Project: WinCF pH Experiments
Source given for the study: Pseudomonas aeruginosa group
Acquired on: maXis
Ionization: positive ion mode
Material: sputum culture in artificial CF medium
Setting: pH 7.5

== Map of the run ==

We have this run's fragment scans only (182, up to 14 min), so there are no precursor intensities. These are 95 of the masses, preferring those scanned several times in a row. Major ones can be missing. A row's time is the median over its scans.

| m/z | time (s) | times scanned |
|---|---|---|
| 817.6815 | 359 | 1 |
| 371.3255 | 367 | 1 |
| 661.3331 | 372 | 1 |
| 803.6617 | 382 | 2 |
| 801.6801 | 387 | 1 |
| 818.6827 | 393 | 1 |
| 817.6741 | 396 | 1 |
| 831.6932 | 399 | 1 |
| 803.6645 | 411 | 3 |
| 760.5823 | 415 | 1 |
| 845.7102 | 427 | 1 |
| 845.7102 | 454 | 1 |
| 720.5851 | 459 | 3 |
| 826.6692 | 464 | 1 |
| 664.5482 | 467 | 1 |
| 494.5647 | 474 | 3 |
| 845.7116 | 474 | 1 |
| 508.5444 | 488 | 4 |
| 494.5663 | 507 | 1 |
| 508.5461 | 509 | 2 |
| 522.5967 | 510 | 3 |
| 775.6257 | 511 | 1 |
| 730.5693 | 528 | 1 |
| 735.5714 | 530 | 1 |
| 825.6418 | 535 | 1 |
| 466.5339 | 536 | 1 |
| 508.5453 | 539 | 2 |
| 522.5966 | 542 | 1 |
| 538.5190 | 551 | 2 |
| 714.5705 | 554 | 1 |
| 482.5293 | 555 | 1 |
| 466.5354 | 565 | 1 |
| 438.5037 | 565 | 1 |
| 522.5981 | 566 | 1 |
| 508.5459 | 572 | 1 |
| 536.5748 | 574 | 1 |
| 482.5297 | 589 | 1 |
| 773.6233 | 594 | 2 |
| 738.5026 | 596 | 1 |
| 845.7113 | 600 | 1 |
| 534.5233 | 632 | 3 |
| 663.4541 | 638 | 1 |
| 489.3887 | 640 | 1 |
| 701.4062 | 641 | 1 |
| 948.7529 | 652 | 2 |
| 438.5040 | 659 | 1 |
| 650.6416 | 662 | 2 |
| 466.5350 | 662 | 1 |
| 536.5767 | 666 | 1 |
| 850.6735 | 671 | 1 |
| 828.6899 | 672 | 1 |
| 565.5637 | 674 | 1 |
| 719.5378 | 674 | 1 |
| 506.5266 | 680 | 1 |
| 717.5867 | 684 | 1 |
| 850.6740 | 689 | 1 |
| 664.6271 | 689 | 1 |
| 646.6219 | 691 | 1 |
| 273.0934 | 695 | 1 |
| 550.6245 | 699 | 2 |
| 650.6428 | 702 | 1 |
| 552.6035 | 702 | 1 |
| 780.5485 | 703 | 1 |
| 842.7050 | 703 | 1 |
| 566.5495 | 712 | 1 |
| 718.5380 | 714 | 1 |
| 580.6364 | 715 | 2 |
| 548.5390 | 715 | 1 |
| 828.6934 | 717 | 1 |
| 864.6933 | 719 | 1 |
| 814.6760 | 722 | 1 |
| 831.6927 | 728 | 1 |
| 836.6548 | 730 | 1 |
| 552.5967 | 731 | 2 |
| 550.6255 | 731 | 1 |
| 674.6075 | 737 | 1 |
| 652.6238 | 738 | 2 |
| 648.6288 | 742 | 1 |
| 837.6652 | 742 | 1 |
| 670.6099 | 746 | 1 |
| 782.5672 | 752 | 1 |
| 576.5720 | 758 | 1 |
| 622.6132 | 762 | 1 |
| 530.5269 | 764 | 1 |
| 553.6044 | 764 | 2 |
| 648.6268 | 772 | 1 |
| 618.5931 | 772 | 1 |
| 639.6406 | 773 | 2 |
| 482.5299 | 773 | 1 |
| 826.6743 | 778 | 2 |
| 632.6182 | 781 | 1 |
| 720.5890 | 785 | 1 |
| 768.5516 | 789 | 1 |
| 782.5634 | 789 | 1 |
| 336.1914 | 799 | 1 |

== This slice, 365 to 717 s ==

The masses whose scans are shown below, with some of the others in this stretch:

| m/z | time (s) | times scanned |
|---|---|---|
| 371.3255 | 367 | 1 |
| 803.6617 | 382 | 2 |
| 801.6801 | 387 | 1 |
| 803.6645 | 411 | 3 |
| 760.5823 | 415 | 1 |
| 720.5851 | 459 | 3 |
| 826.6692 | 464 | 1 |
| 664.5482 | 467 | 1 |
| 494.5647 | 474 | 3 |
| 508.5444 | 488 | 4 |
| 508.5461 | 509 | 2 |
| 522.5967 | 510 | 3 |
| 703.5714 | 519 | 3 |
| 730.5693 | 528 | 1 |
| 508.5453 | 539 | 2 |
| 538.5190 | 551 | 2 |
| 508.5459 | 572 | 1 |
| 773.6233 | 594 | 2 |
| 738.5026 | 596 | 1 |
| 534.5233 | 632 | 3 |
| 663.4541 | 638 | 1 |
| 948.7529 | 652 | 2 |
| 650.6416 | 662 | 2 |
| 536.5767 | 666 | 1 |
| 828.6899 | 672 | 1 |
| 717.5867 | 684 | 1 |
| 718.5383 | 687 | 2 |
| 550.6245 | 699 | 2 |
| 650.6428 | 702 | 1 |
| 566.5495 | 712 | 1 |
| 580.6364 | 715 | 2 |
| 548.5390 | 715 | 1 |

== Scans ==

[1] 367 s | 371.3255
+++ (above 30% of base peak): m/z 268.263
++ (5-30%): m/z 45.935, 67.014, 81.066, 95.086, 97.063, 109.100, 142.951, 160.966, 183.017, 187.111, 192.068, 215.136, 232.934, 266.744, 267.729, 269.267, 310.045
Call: Composition C21H43N2O3+; not identified further. Confidence 0.98.
Assigned peaks: 95.086 C7H11+; 109.100 C8H13+; 187.111 C13H15O+; 268.263 C17H34NO+

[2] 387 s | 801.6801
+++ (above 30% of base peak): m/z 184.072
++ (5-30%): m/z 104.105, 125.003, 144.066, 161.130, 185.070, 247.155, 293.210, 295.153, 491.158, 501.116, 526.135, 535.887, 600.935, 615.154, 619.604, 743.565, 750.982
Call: Lipid: SM 41:1;O2 (C46H93N2O6P, [M+H]+). Sum composition; the individual chains are not resolved.
Assigned peaks: 144.066 C6H10NO3+; 185.070 C11H9N2O+; 293.210 C18H29O3+

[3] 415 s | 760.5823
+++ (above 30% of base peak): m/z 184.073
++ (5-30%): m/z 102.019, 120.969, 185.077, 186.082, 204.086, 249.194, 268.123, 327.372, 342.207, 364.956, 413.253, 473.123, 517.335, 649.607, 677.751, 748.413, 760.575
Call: Level 3: PC 34:1 | C42H82NO8P | [M+H]+.
Assigned peaks: 102.019 C3H4NO3+; 120.969 C2H2O4P+; 204.086 C8H14NO5+; 342.207 C21H28NO3+

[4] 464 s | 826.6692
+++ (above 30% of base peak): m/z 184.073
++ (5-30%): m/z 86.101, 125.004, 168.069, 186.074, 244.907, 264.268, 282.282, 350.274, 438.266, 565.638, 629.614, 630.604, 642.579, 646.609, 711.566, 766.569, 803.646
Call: ether phosphatidylcholine; PC O-40:3; C48H92NO7P; [M+H]+.
Assigned peaks: 264.268 C18H34N+; 646.609 C42H80NO3+; 711.566 C42H80O6P+

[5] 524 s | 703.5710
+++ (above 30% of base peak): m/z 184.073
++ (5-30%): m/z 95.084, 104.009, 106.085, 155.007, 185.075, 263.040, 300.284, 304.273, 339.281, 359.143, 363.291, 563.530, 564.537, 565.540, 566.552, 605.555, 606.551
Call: Lipid: SM 34:1;O2 (C39H79N2O6P, [M+H]+).
Assigned peaks: 564.537 C36H70NO3+; 566.552 C36H72NO3+

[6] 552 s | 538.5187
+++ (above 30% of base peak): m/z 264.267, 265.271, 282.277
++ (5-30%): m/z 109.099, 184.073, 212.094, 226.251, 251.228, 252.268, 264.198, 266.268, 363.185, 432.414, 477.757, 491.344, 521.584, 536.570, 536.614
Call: Fragments are those of a ceramide. Mass fits Cer 18:1;O2/16:0, C34H67NO3, as [M+H]+.
Assigned peaks: 252.268 C17H34N+; 264.267 C18H34N+; 282.277 C18H36NO+

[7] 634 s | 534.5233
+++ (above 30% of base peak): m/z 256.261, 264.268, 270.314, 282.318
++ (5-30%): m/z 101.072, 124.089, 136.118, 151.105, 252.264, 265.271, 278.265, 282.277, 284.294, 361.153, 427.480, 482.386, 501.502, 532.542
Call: Fragments are those of a ceramide. Mass fits Cer 18:1;O2/17:0, C35H69NO3, as [M+H-H2O]+.
Assigned peaks: 264.268 C18H34N+; 270.314 C18H40N+; 284.294 C18H38NO+

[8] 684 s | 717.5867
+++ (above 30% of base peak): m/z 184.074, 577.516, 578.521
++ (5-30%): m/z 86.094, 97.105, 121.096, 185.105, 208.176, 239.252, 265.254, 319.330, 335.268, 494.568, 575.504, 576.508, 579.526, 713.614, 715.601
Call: [M+H]+ of SM 35:1;O2, C40H81N2O6P (rule-based lipid annotation).
Assigned peaks: 185.105 C5H18N2O3P+; 265.254 C18H33O+; 335.268 C20H35N2O2+; 494.568 C34H72N+

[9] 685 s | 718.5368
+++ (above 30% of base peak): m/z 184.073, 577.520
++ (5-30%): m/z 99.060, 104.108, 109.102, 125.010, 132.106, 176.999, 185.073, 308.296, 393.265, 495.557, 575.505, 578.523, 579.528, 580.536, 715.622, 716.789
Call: Composition C39H77NO8P+; not identified further. Confidence 0.98. Class: Glycerophospholipids.
Assigned peaks: 109.102 C8H13+; 308.296 C20H38NO+; 393.265 C23H37O5+; 575.505 C37H67O4+; 577.520 C37H69O4+; 578.523 C33H73NO4P+

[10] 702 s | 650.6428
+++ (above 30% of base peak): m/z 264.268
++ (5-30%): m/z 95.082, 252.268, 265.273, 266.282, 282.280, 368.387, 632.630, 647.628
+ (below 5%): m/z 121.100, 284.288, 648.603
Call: Lipid: Cer 18:1;O2/24:0 (C42H83NO3, [M+H]+). Double-bond positions are not determined.
Assigned peaks: 252.268 C17H34N+; 264.268 C18H34N+; 282.280 C18H36NO+; 368.387 C24H50NO+; 632.630 C42H82NO2+ (loss of H2O)

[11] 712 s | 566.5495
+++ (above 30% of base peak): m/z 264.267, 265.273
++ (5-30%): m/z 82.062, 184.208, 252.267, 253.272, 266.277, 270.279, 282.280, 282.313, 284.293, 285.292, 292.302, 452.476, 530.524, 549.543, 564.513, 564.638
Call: Lipid: Cer 18:1;O2/18:0 (C36H71NO3, [M+H]+).
Assigned peaks: 252.267 C17H34N+; 264.267 C18H34N+; 270.279 C17H36NO+; 282.280 C18H36NO+; 284.293 C18H38NO+

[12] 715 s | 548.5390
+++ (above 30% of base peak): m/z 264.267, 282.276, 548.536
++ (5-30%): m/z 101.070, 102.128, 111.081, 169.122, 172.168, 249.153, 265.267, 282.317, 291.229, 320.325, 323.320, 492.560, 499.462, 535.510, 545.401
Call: Cer 18:1;O2/18:0, C36H71NO3, [M+H-H2O]+; ceramide by its class-specific fragments. Double-bond positions are not determined.
Assigned peaks: 102.128 C6H16N+; 111.081 C7H11O+; 169.122 C10H17O2+; 264.267 C18H34N+; 548.536 C36H70NO2+ (precursor)

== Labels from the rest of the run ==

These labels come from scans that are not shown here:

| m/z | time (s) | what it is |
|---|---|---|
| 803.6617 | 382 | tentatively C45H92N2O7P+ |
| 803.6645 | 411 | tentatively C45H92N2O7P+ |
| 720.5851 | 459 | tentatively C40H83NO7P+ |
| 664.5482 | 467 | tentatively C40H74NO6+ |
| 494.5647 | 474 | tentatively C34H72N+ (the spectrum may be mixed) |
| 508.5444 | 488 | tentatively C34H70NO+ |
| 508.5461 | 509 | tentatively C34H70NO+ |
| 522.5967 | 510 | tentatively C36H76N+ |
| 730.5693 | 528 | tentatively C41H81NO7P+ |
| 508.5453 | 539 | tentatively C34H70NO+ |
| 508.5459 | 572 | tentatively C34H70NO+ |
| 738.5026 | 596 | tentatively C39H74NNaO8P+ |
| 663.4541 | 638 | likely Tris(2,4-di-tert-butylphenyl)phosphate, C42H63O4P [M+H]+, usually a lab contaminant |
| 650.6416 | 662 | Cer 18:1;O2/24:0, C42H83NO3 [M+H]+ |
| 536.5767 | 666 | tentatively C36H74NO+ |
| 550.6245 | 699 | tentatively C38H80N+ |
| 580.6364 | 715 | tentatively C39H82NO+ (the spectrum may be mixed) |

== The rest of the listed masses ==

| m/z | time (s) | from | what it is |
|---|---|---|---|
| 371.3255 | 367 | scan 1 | C21H43N2O3+ |
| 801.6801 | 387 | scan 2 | SM 41:1;O2, C46H93N2O6P [M+H]+ |
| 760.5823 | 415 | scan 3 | PC 34:1, C42H82NO8P [M+H]+ |
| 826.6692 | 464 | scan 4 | PC O-40:3, C48H92NO7P [M+H]+ |
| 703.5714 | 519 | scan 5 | SM 34:1;O2, C39H79N2O6P [M+H]+ |
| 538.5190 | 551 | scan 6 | Cer 18:1;O2/16:0, C34H67NO3 [M+H]+ |
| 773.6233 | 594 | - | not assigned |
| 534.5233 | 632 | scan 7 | Cer 18:1;O2/17:0, C35H69NO3 [M+H-H2O]+ |
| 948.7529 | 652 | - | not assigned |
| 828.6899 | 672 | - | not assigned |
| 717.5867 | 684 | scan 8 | SM 35:1;O2, C40H81N2O6P [M+H]+ |
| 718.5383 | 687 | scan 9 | C39H77NO8P+ |
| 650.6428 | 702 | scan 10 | Cer 18:1;O2/24:0, C42H83NO3 [M+H]+ |
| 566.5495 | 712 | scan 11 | Cer 18:1;O2/18:0, C36H71NO3 [M+H]+ |
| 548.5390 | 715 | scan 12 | Cer 18:1;O2/18:0, C36H71NO3 [M+H-H2O]+ |